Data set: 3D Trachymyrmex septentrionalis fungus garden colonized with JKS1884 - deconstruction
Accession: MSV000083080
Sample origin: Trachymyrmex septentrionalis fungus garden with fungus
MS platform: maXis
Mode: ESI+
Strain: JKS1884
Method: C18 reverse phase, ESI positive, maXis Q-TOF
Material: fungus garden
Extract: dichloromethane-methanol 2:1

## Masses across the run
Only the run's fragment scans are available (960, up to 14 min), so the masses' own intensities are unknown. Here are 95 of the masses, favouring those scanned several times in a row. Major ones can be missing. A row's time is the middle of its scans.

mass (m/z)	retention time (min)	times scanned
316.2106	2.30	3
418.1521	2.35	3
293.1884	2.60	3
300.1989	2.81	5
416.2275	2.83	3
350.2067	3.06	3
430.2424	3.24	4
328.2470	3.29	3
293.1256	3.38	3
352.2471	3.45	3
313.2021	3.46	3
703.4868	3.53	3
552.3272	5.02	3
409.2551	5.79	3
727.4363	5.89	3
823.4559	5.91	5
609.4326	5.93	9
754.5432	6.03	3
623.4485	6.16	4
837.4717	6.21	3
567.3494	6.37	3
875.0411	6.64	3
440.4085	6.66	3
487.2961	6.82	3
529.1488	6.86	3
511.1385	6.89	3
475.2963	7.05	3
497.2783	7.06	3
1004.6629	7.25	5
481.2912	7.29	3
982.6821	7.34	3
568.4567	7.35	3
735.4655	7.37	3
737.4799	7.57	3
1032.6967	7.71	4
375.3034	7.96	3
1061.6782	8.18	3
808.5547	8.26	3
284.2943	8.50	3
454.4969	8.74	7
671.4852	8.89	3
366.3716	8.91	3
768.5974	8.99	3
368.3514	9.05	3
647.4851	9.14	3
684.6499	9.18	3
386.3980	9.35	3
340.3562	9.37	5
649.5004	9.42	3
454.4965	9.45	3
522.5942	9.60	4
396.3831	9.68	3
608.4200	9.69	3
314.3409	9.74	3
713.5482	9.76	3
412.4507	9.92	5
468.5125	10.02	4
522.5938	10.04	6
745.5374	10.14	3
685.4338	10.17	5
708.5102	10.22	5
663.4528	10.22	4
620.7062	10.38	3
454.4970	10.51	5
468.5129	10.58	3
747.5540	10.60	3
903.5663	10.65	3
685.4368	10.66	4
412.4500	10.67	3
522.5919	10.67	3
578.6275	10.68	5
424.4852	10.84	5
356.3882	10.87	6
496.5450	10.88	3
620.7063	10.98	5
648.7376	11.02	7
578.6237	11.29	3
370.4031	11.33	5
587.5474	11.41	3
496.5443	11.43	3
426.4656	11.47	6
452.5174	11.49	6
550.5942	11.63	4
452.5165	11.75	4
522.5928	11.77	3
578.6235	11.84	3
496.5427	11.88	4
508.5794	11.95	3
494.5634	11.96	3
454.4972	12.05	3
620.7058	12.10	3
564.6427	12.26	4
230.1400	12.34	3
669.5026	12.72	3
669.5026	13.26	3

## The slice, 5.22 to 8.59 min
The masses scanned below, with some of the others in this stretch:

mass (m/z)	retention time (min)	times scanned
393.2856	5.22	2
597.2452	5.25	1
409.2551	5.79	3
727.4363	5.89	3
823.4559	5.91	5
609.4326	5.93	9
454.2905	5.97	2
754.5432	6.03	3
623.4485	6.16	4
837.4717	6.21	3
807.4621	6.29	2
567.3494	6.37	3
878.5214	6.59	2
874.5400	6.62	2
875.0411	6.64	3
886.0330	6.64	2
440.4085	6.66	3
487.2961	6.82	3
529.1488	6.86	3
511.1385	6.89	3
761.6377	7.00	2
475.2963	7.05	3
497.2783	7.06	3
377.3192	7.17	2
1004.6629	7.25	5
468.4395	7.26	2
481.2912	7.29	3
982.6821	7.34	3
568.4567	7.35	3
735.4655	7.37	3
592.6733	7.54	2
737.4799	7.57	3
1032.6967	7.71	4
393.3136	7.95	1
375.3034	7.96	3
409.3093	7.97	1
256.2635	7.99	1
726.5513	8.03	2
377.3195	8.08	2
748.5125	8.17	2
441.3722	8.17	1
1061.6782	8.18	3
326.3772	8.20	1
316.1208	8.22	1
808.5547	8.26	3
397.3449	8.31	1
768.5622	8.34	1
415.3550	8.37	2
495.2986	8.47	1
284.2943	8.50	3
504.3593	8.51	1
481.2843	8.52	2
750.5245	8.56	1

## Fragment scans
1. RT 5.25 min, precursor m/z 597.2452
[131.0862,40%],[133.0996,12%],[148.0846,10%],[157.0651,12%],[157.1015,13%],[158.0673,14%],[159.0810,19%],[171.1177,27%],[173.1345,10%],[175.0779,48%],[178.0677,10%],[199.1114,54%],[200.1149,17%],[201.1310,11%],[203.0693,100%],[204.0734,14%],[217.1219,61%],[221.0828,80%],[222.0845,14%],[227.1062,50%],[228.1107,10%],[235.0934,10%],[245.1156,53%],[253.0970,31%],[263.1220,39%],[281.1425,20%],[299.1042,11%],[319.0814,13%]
Small ions: 171.1177 C13H15+, 157.1015 C12H13+, 131.0862 C10H11+. No formula scored well. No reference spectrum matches.

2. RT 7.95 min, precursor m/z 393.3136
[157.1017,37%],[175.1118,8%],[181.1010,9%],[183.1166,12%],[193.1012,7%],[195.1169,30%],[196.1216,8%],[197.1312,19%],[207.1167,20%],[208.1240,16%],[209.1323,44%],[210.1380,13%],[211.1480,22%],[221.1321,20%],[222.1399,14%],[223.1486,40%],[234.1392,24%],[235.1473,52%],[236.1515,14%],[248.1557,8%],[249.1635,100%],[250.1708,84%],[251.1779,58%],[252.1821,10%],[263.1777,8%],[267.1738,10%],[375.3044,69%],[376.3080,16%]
Tentative composition C28H41O+. Confidence 0.86.
Peaks: 157.1017 C12H13+; 175.1118 C12H15O+; 181.1010 C14H13+; 183.1166 C14H15+; 193.1012 C15H13+; 195.1169 C15H15+; 207.1167 C16H15+; 208.1240 C16H16+•; 209.1323 C16H17+; 211.1480 C16H19+; 221.1321 C17H17+; 222.1399 C17H18+•; 223.1486 C17H19+; 235.1473 C18H19+; 249.1635 C19H21+; 250.1708 C19H22+•; 267.1738 C19H23O+; 375.3044 C28H39+ loss of H2O

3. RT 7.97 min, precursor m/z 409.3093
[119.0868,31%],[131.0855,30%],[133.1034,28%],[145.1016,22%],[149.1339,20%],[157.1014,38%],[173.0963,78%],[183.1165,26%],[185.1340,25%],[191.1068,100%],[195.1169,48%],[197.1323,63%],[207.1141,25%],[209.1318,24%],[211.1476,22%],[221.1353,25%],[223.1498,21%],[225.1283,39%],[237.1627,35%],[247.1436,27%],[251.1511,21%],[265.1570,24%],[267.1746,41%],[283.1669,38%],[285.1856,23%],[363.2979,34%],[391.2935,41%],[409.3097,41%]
Tentative composition C28H41O2+. This scan alone may not settle the call.

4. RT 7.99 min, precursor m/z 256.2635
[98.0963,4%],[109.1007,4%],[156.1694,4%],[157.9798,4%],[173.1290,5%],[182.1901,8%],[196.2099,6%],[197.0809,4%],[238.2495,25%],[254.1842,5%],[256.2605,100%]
Small ions: 98.0963 C6H12N+. No formula scored well. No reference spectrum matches.

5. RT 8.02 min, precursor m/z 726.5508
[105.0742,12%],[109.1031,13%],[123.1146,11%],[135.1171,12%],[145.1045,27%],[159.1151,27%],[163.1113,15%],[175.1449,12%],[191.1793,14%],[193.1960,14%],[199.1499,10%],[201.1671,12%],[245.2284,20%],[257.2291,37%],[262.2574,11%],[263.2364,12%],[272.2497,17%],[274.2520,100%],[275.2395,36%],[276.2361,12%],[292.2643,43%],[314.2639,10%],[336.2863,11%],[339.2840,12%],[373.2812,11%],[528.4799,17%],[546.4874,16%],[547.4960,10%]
C41H76NO9+; most likely C41H75NO9 as [M+H]+. No structure assigned. Confidence 0.90. Class: Sphingolipids.
Peaks: 135.1171 C10H15+; 163.1113 C11H15O+; 191.1793 C14H23+; 193.1960 C14H25+; 263.2364 C18H31O+; 272.2497 C20H32+•; 274.2520 C19H32N+; 292.2643 C19H34NO+; 528.4799 C35H62NO2+; 546.4874 C35H64NO3+; 547.4960 C32H67O6+

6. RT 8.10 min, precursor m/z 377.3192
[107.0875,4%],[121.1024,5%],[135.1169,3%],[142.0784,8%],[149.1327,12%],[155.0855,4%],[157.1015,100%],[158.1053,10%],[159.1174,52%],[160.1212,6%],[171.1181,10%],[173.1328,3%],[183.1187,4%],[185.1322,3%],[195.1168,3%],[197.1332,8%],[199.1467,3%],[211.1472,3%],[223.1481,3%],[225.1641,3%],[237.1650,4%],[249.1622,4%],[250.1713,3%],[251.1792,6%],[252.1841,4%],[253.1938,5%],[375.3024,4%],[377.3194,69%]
Tentative composition C28H41+. Confidence 0.75.
Peaks: 149.1327 C11H17+; 157.1015 C12H13+; 159.1174 C12H15+; 171.1181 C13H15+; 197.1332 C15H17+; 237.1650 C18H21+; 251.1792 C19H23+; 377.3194 precursor

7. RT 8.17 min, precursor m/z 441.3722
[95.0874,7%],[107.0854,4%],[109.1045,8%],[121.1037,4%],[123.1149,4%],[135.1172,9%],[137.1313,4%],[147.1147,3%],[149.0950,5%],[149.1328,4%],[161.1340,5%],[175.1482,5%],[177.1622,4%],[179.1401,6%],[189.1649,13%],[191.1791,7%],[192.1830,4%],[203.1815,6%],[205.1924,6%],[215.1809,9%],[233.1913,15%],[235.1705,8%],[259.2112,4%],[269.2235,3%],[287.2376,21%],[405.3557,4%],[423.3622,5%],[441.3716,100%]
Likely 11-oxo-alpha-amyrin, CC1CCC2(C)CCC3(C)C(=CC(=O)C4C5(C)CCC(O)C(C)(C)C5CCC43C)C2C1C (C30H48O2, [M+H]+). Confidence 0.70. Class: Prenol lipids.
Structure candidates for C30H48O2 [M+H]+, most likely first: 11-oxo-alpha-amyrin, CC1CCC2(C)CCC3(C)C(=CC(=O)C4C5(C)CCC(O)C(C)(C)C5CCC43C)C2C1C: 0.70; 11-oxo-beta-amyrin, CC1(C)CCC2(C)CCC3(C)C(=CC(=O)C4C5(C)CCC(O)C(C)(C)C5CCC43C)C2C1: 0.16; not listed: 0.14
Peaks: 107.0854 C8H11+; 135.1172 C10H15+; 149.1328 C11H17+; 175.1482 C13H19+; 189.1649 C14H21+; 191.1791 C14H23+; 215.1809 C16H23+; 233.1913 C16H25O+; 235.1705 C15H23O2+; 287.2376 C20H31O+; 423.3622 C30H47O+ loss of H2O; 441.3716 precursor

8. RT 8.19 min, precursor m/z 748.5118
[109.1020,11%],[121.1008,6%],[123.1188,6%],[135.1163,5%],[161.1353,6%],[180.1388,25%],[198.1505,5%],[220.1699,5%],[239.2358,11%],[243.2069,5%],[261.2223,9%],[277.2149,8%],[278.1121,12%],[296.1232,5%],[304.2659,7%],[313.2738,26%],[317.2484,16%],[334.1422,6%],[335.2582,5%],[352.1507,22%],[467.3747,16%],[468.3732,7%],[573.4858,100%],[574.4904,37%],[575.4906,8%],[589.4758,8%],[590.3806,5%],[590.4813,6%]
Tentative composition C39H75NO10P+. Confidence 0.55.
Peaks: 109.1020 C8H13+; 121.1008 C9H13+; 135.1163 C10H15+; 180.1388 C11H18NO+; 220.1699 C14H22NO+; 261.2223 C18H29O+; 313.2738 C19H37O3+; 317.2484 C21H33O2+; 334.1422 C14H25NO6P+; 335.2582 C21H35O3+; 352.1507 C14H27NO7P+; 467.3747 C28H51O5+; 573.4858 C37H65O4+; 589.4758 C37H66O3P+; 590.3806 C30H57NO8P+; 590.4813 C36H64NO5+

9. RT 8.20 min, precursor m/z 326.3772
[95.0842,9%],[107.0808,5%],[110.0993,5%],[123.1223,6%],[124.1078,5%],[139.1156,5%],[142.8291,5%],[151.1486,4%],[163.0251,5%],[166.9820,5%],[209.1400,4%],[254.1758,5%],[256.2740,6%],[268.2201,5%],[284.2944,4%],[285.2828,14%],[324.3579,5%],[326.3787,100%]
Tentative composition C22H48N+. This scan alone may not settle the call.

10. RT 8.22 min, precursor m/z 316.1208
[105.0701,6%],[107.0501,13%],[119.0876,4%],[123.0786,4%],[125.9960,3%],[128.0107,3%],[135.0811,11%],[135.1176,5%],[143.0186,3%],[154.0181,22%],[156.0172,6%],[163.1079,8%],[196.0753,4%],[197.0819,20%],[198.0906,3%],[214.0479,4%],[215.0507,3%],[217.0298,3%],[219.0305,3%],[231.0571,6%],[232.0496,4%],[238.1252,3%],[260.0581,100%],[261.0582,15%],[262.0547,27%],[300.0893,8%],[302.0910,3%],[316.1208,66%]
Likely Bumetrizole, Cc1cc(-n2nc3ccc(Cl)cc3n2)c(O)c(C(C)(C)C)c1 (C17H18ClN3O, [M+H]+). Confidence 0.87. Class: Azoles.
Structure candidates for C17H18ClN3O [M+H]+, most likely first: Bumetrizole, Cc1cc(-n2nc3ccc(Cl)cc3n2)c(O)c(C(C)(C)C)c1: 0.87; not listed: 0.13
Peaks: 105.0701 C8H9+; 107.0501 C7H7O+; 135.0811 C9H11O+; 135.1176 C10H15+; 154.0181 C8H7ClO+•; 231.0571 C14H12ClO+ loss of C3H7N3; 260.0581 C13H11ClN3O+ loss of C4H8; 300.0893 C16H15ClN3O+ loss of CH4; 316.1208 precursor

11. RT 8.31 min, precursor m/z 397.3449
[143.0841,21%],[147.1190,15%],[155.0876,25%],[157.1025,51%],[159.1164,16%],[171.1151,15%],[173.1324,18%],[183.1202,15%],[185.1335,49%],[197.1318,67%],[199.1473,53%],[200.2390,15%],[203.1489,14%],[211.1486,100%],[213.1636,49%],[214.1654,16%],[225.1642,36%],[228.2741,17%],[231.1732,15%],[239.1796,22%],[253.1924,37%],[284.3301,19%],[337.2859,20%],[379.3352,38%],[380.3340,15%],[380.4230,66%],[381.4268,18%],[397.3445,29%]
Tentative composition C28H45O+. Another ion of the same compound would help confirm this.

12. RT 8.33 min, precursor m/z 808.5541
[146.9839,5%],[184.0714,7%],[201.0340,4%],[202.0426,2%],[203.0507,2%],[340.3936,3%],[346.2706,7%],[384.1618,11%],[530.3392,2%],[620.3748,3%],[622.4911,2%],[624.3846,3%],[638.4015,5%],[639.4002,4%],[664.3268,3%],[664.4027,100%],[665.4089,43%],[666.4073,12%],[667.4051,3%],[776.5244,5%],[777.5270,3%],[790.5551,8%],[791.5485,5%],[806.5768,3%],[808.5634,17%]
Tentatively the lipid HexCer 37:3;O5 (C43H79NO11, [M+Na]+). This scan alone may not settle the call. Confidence 0.75.
Peaks: 346.2706 C20H37NNaO2+; 664.4027 C34H59NNaO10+; 808.5634 precursor

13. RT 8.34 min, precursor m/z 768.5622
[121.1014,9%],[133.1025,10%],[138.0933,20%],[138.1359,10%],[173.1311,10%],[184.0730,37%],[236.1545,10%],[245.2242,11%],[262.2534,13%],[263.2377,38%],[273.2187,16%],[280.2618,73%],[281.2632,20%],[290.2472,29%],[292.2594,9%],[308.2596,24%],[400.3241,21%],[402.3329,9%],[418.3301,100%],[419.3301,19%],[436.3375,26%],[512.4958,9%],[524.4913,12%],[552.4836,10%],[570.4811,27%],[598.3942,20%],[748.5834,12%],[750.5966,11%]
Small ions: 121.1014 C9H13+. No formula scored well. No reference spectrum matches.

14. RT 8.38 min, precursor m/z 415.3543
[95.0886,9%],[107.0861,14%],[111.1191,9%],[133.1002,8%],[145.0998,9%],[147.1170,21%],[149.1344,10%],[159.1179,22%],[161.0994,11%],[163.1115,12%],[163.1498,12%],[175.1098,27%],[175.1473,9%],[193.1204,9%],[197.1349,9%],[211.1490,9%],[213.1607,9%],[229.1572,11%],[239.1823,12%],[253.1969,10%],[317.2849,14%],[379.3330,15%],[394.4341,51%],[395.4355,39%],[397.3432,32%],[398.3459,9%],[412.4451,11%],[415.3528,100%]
Mass differences fit 2 H2O to 379.3330. Small ions: 159.1179 C12H15+, 147.1170 C11H15+, 107.0861 C8H11+. No formula scored well. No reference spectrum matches.

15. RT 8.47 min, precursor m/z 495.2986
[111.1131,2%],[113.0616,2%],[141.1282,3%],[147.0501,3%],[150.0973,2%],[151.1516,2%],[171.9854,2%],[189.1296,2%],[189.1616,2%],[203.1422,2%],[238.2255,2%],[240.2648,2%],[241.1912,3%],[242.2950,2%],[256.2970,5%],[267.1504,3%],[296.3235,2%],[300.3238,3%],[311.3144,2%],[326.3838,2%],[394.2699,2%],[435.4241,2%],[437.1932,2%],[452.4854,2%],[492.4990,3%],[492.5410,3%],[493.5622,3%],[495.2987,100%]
Composition C29H45NaO3P+; not identified further. Another ion of the same compound would help confirm this.

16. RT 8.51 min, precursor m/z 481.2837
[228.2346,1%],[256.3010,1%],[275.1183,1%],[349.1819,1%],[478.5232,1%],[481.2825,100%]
Composition C28H43NaO3P+; not identified further. Another ion of the same compound would help confirm this.

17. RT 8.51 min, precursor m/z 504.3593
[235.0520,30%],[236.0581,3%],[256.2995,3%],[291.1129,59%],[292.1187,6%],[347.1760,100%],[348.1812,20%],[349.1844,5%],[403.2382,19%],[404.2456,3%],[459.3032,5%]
Tentatively bis(2,4-ditert-butylphenyl) ethyl phosphite, CCOP(Oc1ccc(C(C)(C)C)cc1C(C)(C)C)Oc1ccc(C(C)(C)C)cc1C(C)(C)C (C30H47O3P, [M+NH4]+). This scan alone may not settle the call. Confidence 0.58.
Structure candidates for C30H47O3P [M+NH4]+, most likely first: bis(2,4-ditert-butylphenyl) ethyl phosphite, CCOP(Oc1ccc(C(C)(C)C)cc1C(C)(C)C)Oc1ccc(C(C)(C)C)cc1C(C)(C)C: 0.58; not listed: 0.42
Peaks: 235.0520 C12H12O3P+; 347.1760 C20H28O3P+; 403.2382 C24H36O3P+; 459.3032 C28H44O3P+ loss of C2H7N

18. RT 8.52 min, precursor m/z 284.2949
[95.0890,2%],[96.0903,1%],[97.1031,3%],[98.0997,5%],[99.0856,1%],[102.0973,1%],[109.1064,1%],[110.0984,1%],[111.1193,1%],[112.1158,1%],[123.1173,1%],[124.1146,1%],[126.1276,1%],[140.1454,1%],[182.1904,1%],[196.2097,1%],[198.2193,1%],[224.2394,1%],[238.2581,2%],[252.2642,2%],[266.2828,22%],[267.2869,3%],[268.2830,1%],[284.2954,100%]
Tentative composition C18H38NO+. This scan alone may not settle the call.

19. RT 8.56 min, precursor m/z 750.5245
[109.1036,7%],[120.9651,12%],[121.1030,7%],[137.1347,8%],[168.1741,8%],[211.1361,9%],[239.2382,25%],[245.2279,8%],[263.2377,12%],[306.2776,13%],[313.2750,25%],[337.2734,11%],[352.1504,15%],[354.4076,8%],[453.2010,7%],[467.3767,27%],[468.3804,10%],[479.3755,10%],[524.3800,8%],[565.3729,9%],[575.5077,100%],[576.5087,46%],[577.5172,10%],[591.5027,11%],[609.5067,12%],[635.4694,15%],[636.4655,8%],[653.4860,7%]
Composition C39H77NO10P+; not identified further. Confidence 0.92. Class: Glycerophospholipids. This scan alone may not settle the call.
Peaks: 168.1741 C11H22N+; 239.2382 C16H31O+; 245.2279 C18H29+; 263.2377 C18H31O+; 313.2750 C19H37O3+; 337.2734 C21H37O3+; 352.1504 C18H24O7+•; 479.3755 C29H51O5+; 575.5077 C37H67O4+; 577.5172 C37H69O4+; 591.5027 C37H67O5+; 609.5067 C37H69O6+

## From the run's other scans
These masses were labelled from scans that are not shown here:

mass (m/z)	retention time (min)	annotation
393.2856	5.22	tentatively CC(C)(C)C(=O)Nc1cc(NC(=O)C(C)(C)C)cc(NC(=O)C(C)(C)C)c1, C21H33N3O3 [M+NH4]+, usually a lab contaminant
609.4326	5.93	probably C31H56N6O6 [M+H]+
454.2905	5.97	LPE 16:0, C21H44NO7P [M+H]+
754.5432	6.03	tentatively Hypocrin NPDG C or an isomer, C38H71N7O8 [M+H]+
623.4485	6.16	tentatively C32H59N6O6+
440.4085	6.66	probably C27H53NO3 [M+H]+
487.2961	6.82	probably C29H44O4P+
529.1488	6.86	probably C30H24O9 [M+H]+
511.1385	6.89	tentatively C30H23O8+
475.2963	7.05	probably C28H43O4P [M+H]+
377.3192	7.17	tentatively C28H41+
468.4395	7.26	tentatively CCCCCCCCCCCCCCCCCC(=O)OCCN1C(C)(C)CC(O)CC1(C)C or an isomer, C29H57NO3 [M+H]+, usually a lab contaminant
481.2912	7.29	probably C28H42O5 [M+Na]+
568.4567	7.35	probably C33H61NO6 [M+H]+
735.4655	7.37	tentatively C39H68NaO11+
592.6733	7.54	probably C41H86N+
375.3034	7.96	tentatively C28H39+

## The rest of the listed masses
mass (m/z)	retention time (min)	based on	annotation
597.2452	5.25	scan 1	not assigned
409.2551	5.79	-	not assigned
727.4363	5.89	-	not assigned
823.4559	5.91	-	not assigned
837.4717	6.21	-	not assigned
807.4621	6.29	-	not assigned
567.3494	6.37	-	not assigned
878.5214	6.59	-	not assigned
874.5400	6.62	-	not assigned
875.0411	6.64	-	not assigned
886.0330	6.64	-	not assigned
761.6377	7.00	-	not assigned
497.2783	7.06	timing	probably [M+Na]+ of the molecule that gives 475.2963 (C28H43O4P)
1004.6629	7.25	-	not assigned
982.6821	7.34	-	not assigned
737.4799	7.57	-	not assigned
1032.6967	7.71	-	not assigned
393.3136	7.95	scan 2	tentatively C28H41O+
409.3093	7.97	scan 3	tentatively C28H41O2+
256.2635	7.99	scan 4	not assigned
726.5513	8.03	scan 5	probably C41H75NO9 [M+H]+
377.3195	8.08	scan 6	tentatively C28H41+
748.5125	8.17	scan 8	tentatively C39H75NO10P+
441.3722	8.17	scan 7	likely 11-oxo-alpha-amyrin, C30H48O2 [M+H]+
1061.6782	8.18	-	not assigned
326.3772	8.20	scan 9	tentatively C22H48N+
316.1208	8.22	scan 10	likely Bumetrizole, C17H18ClN3O [M+H]+, usually a lab contaminant
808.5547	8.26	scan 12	tentatively HexCer 37:3;O5, C43H79NO11 [M+Na]+
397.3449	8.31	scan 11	tentatively C28H45O+
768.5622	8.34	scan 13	not assigned
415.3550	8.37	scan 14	not assigned
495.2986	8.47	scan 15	probably C29H45NaO3P+
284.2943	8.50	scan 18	tentatively C18H38NO+
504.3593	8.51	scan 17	tentatively bis(2,4-ditert-butylphenyl) ethyl phosphite, C30H47O3P [M+NH4]+, usually a lab contaminant
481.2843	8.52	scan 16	probably C28H43NaO3P+
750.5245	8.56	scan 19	probably C39H77NO10P+

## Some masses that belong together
- At 7.05 min, 2 masses probably come from one molecule, C28H43O4P: 475.2963 [M+H]+ and 497.2783 [M+Na]+.